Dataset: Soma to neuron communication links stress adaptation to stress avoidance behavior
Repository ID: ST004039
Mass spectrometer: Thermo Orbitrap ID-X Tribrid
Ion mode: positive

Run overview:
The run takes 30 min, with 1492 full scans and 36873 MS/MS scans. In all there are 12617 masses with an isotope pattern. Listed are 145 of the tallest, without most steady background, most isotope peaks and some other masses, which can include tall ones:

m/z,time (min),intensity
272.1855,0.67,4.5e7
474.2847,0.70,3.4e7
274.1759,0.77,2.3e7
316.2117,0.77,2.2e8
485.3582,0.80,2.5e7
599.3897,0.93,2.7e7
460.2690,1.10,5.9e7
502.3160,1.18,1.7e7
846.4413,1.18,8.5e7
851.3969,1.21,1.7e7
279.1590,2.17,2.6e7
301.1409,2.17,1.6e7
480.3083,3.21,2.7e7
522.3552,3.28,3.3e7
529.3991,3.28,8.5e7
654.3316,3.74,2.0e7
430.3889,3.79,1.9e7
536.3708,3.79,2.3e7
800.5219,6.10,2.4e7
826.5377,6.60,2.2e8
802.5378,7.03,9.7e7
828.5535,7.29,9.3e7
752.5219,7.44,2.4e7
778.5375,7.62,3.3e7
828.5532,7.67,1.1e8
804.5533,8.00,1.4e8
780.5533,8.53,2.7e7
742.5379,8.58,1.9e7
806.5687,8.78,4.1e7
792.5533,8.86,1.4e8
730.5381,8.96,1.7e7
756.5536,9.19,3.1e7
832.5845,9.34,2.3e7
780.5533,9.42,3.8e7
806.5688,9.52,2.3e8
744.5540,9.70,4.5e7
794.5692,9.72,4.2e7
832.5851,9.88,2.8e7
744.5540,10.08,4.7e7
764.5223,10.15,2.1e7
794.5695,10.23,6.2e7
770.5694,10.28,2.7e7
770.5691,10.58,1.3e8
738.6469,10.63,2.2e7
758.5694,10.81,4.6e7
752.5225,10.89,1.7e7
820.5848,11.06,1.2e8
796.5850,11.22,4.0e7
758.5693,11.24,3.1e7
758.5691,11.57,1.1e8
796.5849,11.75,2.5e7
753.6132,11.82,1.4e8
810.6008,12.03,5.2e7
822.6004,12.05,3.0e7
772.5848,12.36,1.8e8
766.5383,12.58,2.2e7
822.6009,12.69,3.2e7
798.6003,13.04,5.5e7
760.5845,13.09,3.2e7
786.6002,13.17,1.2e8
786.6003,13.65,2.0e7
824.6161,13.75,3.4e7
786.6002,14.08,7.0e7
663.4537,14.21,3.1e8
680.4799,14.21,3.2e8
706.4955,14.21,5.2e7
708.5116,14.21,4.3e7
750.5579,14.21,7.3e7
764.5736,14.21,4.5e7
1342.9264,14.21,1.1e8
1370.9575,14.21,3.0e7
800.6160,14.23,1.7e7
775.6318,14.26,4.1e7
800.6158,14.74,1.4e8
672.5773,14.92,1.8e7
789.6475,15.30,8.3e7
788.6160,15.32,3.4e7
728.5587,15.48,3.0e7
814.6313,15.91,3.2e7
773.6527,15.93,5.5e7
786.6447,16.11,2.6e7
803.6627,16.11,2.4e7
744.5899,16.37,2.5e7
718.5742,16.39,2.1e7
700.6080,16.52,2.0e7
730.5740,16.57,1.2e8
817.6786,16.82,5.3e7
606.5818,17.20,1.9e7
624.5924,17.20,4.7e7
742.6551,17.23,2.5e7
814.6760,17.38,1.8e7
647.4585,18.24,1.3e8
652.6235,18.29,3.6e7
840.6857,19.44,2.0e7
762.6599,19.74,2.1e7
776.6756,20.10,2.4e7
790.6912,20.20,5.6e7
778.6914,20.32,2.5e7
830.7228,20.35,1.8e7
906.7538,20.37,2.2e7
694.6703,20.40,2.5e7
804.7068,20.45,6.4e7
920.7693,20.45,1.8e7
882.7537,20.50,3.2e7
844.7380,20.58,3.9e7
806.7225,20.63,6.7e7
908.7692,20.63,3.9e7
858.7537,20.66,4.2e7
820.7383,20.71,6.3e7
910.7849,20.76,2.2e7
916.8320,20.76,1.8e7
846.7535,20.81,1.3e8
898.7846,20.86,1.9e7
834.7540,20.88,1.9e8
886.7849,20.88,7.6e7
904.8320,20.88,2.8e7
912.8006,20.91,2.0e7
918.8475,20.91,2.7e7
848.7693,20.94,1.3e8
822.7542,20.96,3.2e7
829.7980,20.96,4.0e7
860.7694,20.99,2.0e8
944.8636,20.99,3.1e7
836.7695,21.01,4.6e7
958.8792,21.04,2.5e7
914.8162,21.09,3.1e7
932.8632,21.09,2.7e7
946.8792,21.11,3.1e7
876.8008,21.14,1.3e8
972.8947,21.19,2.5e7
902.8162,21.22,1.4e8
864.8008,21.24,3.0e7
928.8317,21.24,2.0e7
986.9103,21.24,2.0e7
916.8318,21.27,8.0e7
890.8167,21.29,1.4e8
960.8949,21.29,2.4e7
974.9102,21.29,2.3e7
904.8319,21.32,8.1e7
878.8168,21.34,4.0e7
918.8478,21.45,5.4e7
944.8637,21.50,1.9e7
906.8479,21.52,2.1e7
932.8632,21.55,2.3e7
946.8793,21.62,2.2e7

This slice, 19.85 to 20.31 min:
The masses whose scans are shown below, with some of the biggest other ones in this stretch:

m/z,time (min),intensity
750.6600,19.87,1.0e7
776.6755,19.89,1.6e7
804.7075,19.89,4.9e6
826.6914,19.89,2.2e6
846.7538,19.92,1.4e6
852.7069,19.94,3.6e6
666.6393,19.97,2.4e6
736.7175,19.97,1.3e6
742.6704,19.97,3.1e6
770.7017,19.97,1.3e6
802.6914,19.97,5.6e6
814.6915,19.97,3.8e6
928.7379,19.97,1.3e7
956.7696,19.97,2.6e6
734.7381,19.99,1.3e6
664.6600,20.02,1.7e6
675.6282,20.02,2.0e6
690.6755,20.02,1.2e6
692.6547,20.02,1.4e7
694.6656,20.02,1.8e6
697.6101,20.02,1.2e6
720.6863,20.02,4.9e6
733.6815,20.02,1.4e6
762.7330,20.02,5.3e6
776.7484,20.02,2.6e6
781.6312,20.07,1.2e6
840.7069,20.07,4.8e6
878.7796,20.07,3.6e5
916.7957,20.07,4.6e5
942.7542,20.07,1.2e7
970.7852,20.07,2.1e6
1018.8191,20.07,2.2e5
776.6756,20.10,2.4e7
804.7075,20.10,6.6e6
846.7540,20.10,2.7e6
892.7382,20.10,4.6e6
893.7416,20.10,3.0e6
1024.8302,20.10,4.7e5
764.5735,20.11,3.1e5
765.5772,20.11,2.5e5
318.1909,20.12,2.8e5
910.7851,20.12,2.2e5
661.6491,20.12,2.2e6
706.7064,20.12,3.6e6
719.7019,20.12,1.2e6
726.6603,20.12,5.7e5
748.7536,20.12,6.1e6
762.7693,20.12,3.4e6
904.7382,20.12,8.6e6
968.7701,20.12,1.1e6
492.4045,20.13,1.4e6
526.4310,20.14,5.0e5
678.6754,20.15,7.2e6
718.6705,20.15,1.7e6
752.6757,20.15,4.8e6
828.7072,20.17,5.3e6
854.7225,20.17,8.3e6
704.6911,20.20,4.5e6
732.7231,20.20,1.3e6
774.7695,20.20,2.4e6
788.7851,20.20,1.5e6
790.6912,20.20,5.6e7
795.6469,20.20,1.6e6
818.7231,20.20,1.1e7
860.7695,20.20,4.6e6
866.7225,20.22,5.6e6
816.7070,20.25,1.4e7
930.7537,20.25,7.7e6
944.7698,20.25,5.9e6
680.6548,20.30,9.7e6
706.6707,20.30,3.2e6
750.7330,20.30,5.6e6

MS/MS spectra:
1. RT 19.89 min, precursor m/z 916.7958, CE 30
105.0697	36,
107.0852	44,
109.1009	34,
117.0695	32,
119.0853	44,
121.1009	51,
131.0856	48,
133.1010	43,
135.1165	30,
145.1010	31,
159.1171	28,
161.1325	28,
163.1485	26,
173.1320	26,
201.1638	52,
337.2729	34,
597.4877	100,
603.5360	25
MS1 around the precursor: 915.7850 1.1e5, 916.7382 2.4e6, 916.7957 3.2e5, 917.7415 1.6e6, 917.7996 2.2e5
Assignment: Best ion formula, uncertain: C57H106NO7+. Confidence 0.55. The spectrum may be mixed.
Peak formulas, by exact mass: m/z 105.0697 C8H9+; m/z 107.0852 C8H11+; m/z 109.1009 C8H13+; m/z 117.0695 C9H9+; m/z 119.0853 C9H11+; m/z 121.1009 C9H13+; m/z 131.0856 C10H11+; m/z 133.1010 C10H13+; m/z 135.1165 C10H15+; m/z 145.1010 C11H13+; m/z 159.1171 C12H15+; m/z 161.1325 C12H17+; m/z 163.1485 C12H19+; m/z 173.1320 C13H17+; m/z 201.1638 C15H21+; m/z 337.2729 C21H37O3+

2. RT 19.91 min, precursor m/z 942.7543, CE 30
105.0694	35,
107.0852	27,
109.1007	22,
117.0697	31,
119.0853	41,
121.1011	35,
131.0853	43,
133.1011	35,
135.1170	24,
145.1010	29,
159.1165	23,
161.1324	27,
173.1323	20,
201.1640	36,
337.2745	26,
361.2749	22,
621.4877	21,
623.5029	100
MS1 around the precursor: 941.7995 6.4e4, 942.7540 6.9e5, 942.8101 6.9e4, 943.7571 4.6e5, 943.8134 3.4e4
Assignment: Composition C61H100NO6+; not identified further. Confidence 1.00.
Peak formulas, by exact mass: m/z 105.0694 C8H9+; m/z 107.0852 C8H11+; m/z 109.1007 C8H13+; m/z 117.0697 C9H9+; m/z 119.0853 C9H11+; m/z 121.1011 C9H13+; m/z 131.0853 C10H11+; m/z 133.1011 C10H13+; m/z 135.1170 C10H15+; m/z 145.1010 C11H13+; m/z 159.1165 C12H15+; m/z 161.1324 C12H17+; m/z 173.1323 C13H17+; m/z 201.1640 C15H21+; m/z 361.2749 C26H35N+•; m/z 621.4877 C41H65O4+; m/z 623.5029 C41H67O4+

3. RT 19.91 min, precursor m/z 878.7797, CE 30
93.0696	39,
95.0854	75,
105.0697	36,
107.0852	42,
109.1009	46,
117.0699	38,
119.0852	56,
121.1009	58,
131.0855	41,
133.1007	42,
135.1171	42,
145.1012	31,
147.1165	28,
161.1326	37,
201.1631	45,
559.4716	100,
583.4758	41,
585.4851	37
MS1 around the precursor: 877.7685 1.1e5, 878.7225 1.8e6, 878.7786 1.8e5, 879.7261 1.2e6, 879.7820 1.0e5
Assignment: Small ions: 161.1326 C12H17+, 147.1165 C11H15+, 145.1012 C11H13+, 135.1171 C10H15+, 133.1007 C10H13+, 131.0855 C10H11+, 121.1009 C9H13+, 119.0852 C9H11+, 117.0699 C9H9+, 109.1009 C8H13+, 107.0852 C8H11+, 105.0697 C8H9+, 95.0854 C7H11+, 93.0696 C7H9+. Formula: undetermined. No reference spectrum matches. The spectrum may be mixed.

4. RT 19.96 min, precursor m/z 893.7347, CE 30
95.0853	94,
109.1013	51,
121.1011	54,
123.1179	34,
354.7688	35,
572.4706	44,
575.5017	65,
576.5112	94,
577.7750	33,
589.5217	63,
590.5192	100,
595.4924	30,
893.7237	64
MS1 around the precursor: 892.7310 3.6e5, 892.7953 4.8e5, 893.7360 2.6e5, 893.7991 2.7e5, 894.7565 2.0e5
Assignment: Best ion formula, uncertain: C56H97N2O6+. This ion alone may not settle the call. Confidence 0.81. The spectrum may be mixed.
Peak formulas, by exact mass: m/z 95.0853 C7H11+; m/z 109.1013 C8H13+; m/z 121.1011 C9H13+; m/z 572.4706 C39H60N2O+•; m/z 575.5017 C37H67O4+; m/z 576.5112 C40H66NO+; m/z 589.5217 C41H67NO+•; m/z 595.4924 C36H67O6+; m/z 893.7237 precursor

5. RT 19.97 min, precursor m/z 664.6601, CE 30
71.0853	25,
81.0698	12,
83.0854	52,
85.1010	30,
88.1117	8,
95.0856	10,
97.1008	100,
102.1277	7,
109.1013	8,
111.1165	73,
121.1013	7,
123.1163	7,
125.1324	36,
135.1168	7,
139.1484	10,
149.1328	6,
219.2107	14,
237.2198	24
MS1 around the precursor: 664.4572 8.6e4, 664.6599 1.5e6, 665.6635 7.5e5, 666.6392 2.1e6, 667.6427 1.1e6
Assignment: Best ion formula, uncertain: C43H86NO3+. Confidence 0.80.
Peak formulas, by exact mass: m/z 71.0853 C5H11+; m/z 81.0698 C6H9+; m/z 83.0854 C6H11+; m/z 85.1010 C6H13+; m/z 95.0856 C7H11+; m/z 97.1008 C7H13+; m/z 109.1013 C8H13+; m/z 111.1165 C8H15+; m/z 121.1013 C9H13+; m/z 123.1163 C9H15+; m/z 125.1324 C9H17+; m/z 135.1168 C10H15+; m/z 139.1484 C10H19+; m/z 149.1328 C11H17+; m/z 219.2107 C16H27+

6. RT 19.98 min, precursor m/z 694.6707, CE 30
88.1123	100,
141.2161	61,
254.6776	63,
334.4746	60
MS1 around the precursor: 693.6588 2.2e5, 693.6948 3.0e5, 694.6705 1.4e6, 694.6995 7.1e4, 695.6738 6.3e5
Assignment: Best ion formula, uncertain: C44H88NO4+. A better scan would help confirm this. Much of the strong signal is not assigned to this ion.

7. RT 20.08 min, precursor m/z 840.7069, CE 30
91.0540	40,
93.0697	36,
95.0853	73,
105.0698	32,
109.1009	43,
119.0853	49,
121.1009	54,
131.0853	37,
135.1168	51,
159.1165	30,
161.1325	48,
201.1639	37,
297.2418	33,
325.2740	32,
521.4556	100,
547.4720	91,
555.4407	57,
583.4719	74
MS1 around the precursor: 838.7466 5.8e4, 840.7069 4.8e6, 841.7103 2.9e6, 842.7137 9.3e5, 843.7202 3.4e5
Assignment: triacylglycerol; TG 50:6; C53H90O6; [M+NH4]+.
Peak formulas, by exact mass: m/z 91.0540 C7H7+; m/z 93.0697 C7H9+; m/z 95.0853 C7H11+; m/z 105.0698 C8H9+; m/z 109.1009 C8H13+; m/z 119.0853 C9H11+; m/z 121.1009 C9H13+; m/z 131.0853 C10H11+; m/z 135.1168 C10H15+; m/z 159.1165 C12H15+; m/z 161.1325 C12H17+; m/z 201.1639 C15H21+; m/z 297.2418 C18H33O3+; m/z 325.2740 C20H37O3+; m/z 521.4556 C33H61O4+; m/z 547.4720 C35H63O4+; m/z 555.4407 C36H59O4+; m/z 583.4719 C38H63O4+

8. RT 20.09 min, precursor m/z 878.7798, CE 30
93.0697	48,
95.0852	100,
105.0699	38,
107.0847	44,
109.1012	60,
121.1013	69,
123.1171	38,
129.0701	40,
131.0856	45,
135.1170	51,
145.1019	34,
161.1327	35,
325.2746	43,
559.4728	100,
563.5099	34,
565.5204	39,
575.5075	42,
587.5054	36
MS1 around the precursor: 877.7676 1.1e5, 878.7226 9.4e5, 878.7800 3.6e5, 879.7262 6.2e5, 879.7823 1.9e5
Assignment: Best ion formula, uncertain: C54H104NO7+. A better scan would help confirm this. Confidence 0.79. The spectrum may be mixed.
Peak formulas, by exact mass: m/z 93.0697 C7H9+; m/z 95.0852 C7H11+; m/z 105.0699 C8H9+; m/z 107.0847 C8H11+; m/z 109.1012 C8H13+; m/z 121.1013 C9H13+; m/z 123.1171 C9H15+; m/z 129.0701 C10H9+; m/z 131.0856 C10H11+; m/z 135.1170 C10H15+; m/z 145.1019 C11H13+; m/z 161.1327 C12H17+

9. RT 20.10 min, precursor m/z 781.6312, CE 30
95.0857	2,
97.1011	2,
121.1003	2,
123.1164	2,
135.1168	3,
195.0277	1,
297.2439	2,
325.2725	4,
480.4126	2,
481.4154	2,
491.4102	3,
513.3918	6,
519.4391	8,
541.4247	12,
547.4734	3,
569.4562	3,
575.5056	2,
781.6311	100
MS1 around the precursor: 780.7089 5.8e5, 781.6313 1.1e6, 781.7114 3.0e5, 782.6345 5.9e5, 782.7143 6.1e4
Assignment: Best ion formula, uncertain: C48H86NaO6+.
Peak formulas, by exact mass: m/z 95.0857 C7H11+; m/z 97.1011 C7H13+; m/z 121.1003 C9H13+; m/z 123.1164 C9H15+; m/z 135.1168 C10H15+; m/z 195.0277 C9H7O5+; m/z 325.2725 C20H37O3+; m/z 519.4391 C33H59O4+; m/z 541.4247 C35H57O4+; m/z 569.4562 C37H61O4+; m/z 781.6311 precursor

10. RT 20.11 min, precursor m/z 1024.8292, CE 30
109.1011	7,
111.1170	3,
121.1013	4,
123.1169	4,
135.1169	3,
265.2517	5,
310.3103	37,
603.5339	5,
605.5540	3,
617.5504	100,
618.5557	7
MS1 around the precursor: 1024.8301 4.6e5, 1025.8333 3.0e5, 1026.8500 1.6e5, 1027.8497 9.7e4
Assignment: Likely formula C60H114NO9P ([M+H]+, ion C60H115NO9P+). Confidence 0.97. Class: Glycerophospholipids.
Candidates for C60H114NO9P [M+H]+, with the chance of each: CCCCCCCCC=CCCCCCCCC(=O)OC(COC(=O)CCCCCCCC=CCCCCCCCCC)COP(=O)(O)OCCNC(=O)CCCCCCCCCCCCCCCCC (in silico), p=6%; CCCCCCCCC=CCCCCCCCC(=O)OCC(COP(=O)(O)OCCNC(=O)CCCCCCCCCCCCCCCCC)OC(=O)CCCCCCCC=CCCCCCCCCC (in silico), p=5%; not listed, p=89%
Peak formulas, by exact mass: m/z 109.1011 C8H13+; m/z 123.1169 C9H15+; m/z 265.2517 C18H33O+; m/z 310.3103 C20H40NO+; m/z 603.5339 C39H71O4+; m/z 617.5504 C40H73O4+

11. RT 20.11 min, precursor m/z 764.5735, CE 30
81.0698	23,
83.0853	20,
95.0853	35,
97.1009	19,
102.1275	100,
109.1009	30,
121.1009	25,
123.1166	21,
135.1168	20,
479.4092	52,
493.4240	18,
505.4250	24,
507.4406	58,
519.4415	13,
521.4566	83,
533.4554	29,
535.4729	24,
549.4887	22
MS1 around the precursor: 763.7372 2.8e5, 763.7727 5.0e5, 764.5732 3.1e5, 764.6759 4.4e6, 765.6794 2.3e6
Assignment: Small ions: 135.1168 C10H15+, 123.1166 C9H15+, 121.1009 C9H13+, 109.1009 C8H13+, 102.1275 C6H16N+, 97.1009 C7H13+, 95.0853 C7H11+, 83.0853 C6H11+, 81.0698 C6H9+. Formula: undetermined. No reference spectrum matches. The spectrum may be mixed.

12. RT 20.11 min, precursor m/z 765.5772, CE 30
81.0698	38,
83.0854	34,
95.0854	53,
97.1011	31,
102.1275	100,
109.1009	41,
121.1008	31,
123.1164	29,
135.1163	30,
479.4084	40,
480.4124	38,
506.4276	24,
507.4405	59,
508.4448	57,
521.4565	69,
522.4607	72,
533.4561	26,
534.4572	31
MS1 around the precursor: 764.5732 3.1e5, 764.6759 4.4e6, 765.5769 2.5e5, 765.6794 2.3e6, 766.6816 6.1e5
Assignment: Small ions: 135.1163 C10H15+, 123.1164 C9H15+, 121.1008 C9H13+, 109.1009 C8H13+, 102.1275 C6H16N+, 97.1011 C7H13+, 95.0854 C7H11+, 83.0854 C6H11+, 81.0698 C6H9+. Formula: undetermined. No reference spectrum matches. The spectrum may be mixed.

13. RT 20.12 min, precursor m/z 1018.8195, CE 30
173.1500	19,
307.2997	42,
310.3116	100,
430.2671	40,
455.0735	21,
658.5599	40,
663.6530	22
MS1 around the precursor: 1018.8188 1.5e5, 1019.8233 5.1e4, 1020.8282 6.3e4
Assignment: Best ion formula, uncertain: C61H113NO8P+. A better scan would help confirm this.

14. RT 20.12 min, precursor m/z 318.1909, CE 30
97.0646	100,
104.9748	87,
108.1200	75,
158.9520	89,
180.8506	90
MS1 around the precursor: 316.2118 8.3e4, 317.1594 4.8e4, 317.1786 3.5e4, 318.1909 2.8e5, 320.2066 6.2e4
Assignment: Best ion formula, uncertain: C15H28NO6+. A better scan would help confirm this. Much of the strong signal is not assigned to this ion.

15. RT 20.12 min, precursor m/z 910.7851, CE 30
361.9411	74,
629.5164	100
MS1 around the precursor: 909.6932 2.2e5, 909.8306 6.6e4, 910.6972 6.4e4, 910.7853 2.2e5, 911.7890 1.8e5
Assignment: Best ion formula, uncertain: C58H104NO6+. A better scan would help confirm this.

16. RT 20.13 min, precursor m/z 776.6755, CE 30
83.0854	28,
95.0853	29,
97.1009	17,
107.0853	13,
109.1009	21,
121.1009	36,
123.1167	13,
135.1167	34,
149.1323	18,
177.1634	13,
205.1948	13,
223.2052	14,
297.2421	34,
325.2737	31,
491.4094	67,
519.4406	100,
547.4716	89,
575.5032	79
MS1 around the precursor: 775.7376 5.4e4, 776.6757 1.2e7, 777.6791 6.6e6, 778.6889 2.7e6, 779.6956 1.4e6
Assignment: triacylglycerol; TG 45:3; C48H86O6; [M+NH4]+.
Peak formulas, by exact mass: m/z 83.0854 C6H11+; m/z 95.0853 C7H11+; m/z 97.1009 C7H13+; m/z 107.0853 C8H11+; m/z 109.1009 C8H13+; m/z 121.1009 C9H13+; m/z 123.1167 C9H15+; m/z 135.1167 C10H15+; m/z 149.1323 C11H17+; m/z 177.1634 C13H21+; m/z 205.1948 C15H25+; m/z 223.2052 C15H27O+; m/z 297.2421 C18H33O3+; m/z 325.2737 C20H37O3+; m/z 491.4094 C31H55O4+; m/z 519.4406 C33H59O4+; m/z 547.4716 C35H63O4+; m/z 575.5032 C37H67O4+

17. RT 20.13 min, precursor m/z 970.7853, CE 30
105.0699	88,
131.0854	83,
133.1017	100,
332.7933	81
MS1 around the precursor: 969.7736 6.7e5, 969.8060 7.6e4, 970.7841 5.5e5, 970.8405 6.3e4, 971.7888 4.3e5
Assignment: Likely formula C63H100O6 ([M+NH4]+, ion C63H104NO6+). Confidence 0.82. Class: Glycerolipids.
Peak formulas, by exact mass: m/z 105.0699 C8H9+; m/z 131.0854 C10H11+; m/z 133.1017 C10H13+

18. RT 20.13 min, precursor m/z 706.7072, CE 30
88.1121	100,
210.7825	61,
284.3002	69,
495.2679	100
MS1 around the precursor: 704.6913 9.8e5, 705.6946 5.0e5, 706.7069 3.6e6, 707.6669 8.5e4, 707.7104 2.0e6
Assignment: Best ion formula, uncertain: C46H92NO3+. Much of the strong signal is not assigned to this ion.

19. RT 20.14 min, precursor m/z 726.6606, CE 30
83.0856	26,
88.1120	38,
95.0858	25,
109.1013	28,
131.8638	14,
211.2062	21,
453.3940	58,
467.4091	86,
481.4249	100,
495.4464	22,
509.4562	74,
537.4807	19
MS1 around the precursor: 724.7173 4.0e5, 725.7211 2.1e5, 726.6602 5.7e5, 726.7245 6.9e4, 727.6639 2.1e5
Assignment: Composition C44H88NO6+; not identified further. Confidence 1.00. Class: Glycerolipids.
Peak formulas, by exact mass: m/z 83.0856 C6H11+; m/z 95.0858 C7H11+; m/z 109.1013 C8H13+; m/z 211.2062 C14H27O+; m/z 453.3940 C28H53O4+; m/z 467.4091 C29H55O4+; m/z 481.4249 C30H57O4+; m/z 509.4562 C32H61O4+

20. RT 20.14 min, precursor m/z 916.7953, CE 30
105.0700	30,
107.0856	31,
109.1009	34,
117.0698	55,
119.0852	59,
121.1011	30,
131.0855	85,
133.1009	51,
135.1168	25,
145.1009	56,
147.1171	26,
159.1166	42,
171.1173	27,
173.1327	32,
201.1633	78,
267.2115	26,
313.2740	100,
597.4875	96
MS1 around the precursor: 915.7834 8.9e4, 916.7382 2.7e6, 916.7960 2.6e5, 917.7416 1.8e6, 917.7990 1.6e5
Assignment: Best ion formula, uncertain: C57H106NO7+. Confidence 0.55. The spectrum may be mixed.
Peak formulas, by exact mass: m/z 105.0700 C8H9+; m/z 107.0856 C8H11+; m/z 109.1009 C8H13+; m/z 117.0698 C9H9+; m/z 119.0852 C9H11+; m/z 121.1011 C9H13+; m/z 131.0855 C10H11+; m/z 133.1009 C10H13+; m/z 135.1168 C10H15+; m/z 145.1009 C11H13+; m/z 147.1171 C11H15+; m/z 159.1166 C12H15+; m/z 171.1173 C13H15+; m/z 173.1327 C13H17+; m/z 201.1633 C15H21+; m/z 313.2740 C19H37O3+

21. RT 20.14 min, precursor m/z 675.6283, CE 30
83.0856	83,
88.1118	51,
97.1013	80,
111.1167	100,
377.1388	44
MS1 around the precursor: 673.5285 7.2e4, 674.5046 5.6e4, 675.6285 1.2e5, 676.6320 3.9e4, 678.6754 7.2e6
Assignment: Best ion formula, uncertain: C44H83O4+. Confidence 0.56.
Candidates for C44H82O4 [M+H]+, with the chance of each: bis(3,7,11,15-tetramethylhexadec-2-enyl) butanedioate, CC(=CCOC(=O)CCC(=O)OCC=C(C)CCCC(C)CCCC(C)CCCC(C)C)CCCC(C)CCCC(C)CCCC(C)C, p=10%; not listed, p=90%
Peak formulas, by exact mass: m/z 83.0856 C6H11+; m/z 97.1013 C7H13+; m/z 111.1167 C8H15+

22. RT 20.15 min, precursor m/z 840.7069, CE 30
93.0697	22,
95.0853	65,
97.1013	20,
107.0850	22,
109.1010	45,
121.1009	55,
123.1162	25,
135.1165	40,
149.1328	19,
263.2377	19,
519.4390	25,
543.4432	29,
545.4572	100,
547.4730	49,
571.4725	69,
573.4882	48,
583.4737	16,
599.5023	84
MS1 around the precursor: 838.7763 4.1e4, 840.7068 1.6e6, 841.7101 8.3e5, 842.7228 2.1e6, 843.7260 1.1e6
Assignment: Composition C53H94NO6+; not identified further. Confidence 1.00. Class: Glycerolipids.
Peak formulas, by exact mass: m/z 93.0697 C7H9+; m/z 95.0853 C7H11+; m/z 97.1013 C7H13+; m/z 107.0850 C8H11+; m/z 109.1010 C8H13+; m/z 121.1009 C9H13+; m/z 123.1162 C9H15+; m/z 135.1165 C10H15+; m/z 149.1328 C11H17+; m/z 519.4390 C33H59O4+; m/z 547.4730 C38H61NO+•; m/z 571.4725 C37H63O4+; m/z 573.4882 C37H65O4+; m/z 599.5023 C39H67O4+

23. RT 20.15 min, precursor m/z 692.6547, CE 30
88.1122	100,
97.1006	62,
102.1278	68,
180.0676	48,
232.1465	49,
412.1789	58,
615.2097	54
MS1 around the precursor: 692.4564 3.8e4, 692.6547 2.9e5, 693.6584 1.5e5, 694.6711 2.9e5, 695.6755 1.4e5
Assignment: Comes out with scan 21, and together they fit one molecule, C44H82O4, as [M+H]+ there and [M+NH4]+ here. That would make the ion C44H86NO4+.
Peak formulas, by exact mass: m/z 88.1122 C5H14N+; m/z 97.1006 C7H13+; m/z 102.1278 C6H16N+

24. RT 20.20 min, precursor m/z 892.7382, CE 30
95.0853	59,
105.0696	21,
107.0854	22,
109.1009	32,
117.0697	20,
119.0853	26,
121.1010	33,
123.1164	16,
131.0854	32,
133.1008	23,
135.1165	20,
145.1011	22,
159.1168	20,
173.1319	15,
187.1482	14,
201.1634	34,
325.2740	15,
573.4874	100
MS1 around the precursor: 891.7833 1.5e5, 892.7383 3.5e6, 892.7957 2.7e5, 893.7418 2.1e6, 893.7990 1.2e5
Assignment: Level 3: TG 54:8 | C57H94O6 | [M+NH4]+.
Peak formulas, by exact mass: m/z 95.0853 C7H11+; m/z 105.0696 C8H9+; m/z 107.0854 C8H11+; m/z 109.1009 C8H13+; m/z 117.0697 C9H9+; m/z 119.0853 C9H11+; m/z 121.1010 C9H13+; m/z 123.1164 C9H15+; m/z 131.0854 C10H11+; m/z 133.1008 C10H13+; m/z 135.1165 C10H15+; m/z 145.1011 C11H13+; m/z 159.1168 C12H15+; m/z 173.1319 C13H17+; m/z 187.1482 C14H19+; m/z 201.1634 C15H21+; m/z 325.2740 C20H37O3+; m/z 573.4874 C37H65O4+

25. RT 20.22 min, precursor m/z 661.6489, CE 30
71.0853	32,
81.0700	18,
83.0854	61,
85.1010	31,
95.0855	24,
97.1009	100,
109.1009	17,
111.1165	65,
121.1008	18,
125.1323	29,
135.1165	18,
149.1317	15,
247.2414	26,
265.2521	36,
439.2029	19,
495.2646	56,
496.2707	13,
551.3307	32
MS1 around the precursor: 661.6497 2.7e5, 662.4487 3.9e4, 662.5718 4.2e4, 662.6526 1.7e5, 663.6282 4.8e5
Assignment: Composition C44H85O3+; not identified further. This ion alone may not settle the call. Confidence 0.94.
Peak formulas, by exact mass: m/z 71.0853 C5H11+; m/z 81.0700 C6H9+; m/z 83.0854 C6H11+; m/z 85.1010 C6H13+; m/z 95.0855 C7H11+; m/z 97.1009 C7H13+; m/z 109.1009 C8H13+; m/z 111.1165 C8H15+; m/z 121.1008 C9H13+; m/z 125.1323 C9H17+; m/z 135.1165 C10H15+; m/z 149.1317 C11H17+; m/z 247.2414 C18H31+; m/z 265.2521 C18H33O+

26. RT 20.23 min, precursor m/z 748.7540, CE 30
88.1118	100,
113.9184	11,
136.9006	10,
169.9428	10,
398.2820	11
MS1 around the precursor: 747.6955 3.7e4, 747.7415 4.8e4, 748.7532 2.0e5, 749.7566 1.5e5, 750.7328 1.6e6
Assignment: Best ion formula, uncertain: C49H98NO3+. Confidence 0.71.
Peak formulas, by exact mass: m/z 88.1118 C5H14N+

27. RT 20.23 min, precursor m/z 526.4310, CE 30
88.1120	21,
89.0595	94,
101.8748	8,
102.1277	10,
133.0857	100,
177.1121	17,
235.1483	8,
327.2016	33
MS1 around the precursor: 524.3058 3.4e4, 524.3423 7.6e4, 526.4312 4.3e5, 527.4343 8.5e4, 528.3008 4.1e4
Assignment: Composition C27H60NO8+; not identified further. Confidence 0.99. Class: Organooxygen compounds.
Peak formulas, by exact mass: m/z 327.2016 C14H31O8+ (loss of C13H29N)

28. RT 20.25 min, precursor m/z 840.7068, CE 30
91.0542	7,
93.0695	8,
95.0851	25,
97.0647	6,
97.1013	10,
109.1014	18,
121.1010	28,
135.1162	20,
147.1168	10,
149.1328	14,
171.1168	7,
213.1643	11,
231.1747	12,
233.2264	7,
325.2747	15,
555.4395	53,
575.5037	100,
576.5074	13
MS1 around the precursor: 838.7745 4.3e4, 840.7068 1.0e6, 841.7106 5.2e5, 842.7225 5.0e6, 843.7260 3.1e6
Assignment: Best ion formula, uncertain: C53H94NO6+.
Peak formulas, by exact mass: m/z 91.0542 C7H7+; m/z 93.0695 C7H9+; m/z 95.0851 C7H11+; m/z 97.0647 C6H9O+; m/z 97.1013 C7H13+; m/z 109.1014 C8H13+; m/z 121.1010 C9H13+; m/z 135.1162 C10H15+; m/z 147.1168 C11H15+; m/z 149.1328 C11H17+; m/z 171.1168 C13H15+; m/z 213.1643 C16H21+; m/z 231.1747 C16H23O+; m/z 233.2264 C17H29+; m/z 555.4395 C36H59O4+; m/z 575.5037 C37H67O4+

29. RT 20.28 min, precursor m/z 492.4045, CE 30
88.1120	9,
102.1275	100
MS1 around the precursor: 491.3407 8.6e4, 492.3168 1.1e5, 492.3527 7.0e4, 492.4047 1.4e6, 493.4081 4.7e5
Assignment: Best ion formula, uncertain: C30H54NO4+. Confidence 0.65.
Peak formulas, by exact mass: m/z 88.1120 C5H14N+; m/z 102.1275 C6H16N+

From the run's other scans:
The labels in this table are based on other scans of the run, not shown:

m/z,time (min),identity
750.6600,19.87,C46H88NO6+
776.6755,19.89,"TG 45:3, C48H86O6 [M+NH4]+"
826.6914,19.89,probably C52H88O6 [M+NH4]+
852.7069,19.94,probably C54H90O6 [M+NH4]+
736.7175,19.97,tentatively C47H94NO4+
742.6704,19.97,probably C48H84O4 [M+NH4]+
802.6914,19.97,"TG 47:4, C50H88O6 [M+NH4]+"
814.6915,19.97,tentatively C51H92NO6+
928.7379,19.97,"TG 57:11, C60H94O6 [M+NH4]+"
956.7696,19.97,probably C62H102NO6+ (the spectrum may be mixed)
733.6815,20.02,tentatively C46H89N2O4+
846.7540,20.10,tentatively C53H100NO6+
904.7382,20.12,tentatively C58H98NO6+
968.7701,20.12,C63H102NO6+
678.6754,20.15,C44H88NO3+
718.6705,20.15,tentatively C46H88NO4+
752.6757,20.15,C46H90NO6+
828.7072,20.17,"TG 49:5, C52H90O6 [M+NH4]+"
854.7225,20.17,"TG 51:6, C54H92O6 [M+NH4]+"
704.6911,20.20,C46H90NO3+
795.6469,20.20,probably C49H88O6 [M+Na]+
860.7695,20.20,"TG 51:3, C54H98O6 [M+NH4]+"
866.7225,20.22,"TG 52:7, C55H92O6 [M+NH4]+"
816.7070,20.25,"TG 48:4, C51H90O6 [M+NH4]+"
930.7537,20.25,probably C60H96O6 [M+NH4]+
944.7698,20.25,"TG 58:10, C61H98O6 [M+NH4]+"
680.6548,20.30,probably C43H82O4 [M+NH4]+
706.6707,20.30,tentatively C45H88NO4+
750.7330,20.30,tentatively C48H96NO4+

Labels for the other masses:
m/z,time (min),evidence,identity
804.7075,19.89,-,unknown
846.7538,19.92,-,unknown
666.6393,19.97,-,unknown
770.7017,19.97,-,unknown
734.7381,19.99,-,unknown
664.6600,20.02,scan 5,tentatively C43H86NO3+
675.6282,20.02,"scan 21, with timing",probably [M+H]+ of the molecule that gives 692.6547 (tentatively C44H82O4)
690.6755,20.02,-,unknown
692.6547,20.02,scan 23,"tentatively C44H86NO4+, which with 675.6282 and 697.6101 fits [M+NH4]+ of C44H82O4"
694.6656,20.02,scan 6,tentatively C44H88NO4+ (the spectrum may be mixed)
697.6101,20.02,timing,probably [M+Na]+ of the molecule that gives 692.6547 (tentatively C44H82O4)
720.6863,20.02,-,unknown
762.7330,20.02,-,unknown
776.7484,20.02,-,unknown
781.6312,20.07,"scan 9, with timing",probably [M+Na]+ of the molecule that gives 776.6756 (TG 45:3)
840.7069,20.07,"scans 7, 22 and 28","TG 50:6, C53H90O6 [M+NH4]+"
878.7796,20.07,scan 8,tentatively C54H104NO7+ (the spectrum may be mixed)
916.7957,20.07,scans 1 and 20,tentatively C57H106NO7+ (the spectrum may be mixed)
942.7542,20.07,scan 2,C61H100NO6+
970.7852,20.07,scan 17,probably C63H100O6 [M+NH4]+
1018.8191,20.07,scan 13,tentatively C61H113NO8P+
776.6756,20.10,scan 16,"TG 45:3, C48H86O6 [M+NH4]+"
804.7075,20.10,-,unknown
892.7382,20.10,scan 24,"TG 54:8, C57H94O6 [M+NH4]+"
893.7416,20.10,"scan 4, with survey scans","probably an isotope peak of 892.7382, and not the ion that its scan alone suggests"
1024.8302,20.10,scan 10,probably C60H114NO9P [M+H]+
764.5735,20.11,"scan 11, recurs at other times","unknown (perhaps background, or a peak's tail)"
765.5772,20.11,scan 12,unknown
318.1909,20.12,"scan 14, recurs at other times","tentatively C15H28NO6+ (the spectrum may be mixed) (perhaps background, or a peak's tail)"
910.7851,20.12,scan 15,tentatively C58H104NO6+
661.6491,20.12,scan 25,probably C44H85O3+
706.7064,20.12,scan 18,tentatively C46H92NO3+ (the spectrum may be mixed)
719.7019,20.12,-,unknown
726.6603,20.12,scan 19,C44H88NO6+
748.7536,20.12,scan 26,tentatively C49H98NO3+
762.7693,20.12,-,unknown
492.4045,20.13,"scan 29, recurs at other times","tentatively C30H54NO4+ (perhaps background, or a peak's tail)"
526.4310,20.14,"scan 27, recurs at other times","C27H60NO8+ (perhaps background, or a peak's tail)"
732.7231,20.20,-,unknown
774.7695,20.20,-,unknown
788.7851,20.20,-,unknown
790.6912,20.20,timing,probably [M+NH4]+ of the molecule that gives 795.6469 (C49H88O6)
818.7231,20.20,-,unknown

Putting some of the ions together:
- At 20.02 min, 3 masses probably come from one molecule, C44H82O4: 692.6547 [M+NH4]+, 675.6282 [M+H]+ and 697.6101 [M+Na]+.
- At 20.10 min, 2 masses probably come from one molecule, TG 45:3 (C48H86O6): 776.6756 [M+NH4]+ and 781.6312 [M+Na]+.
- At 20.20 min, 2 masses probably come from one molecule, C49H88O6: 795.6469 [M+Na]+ and 790.6912 [M+NH4]+.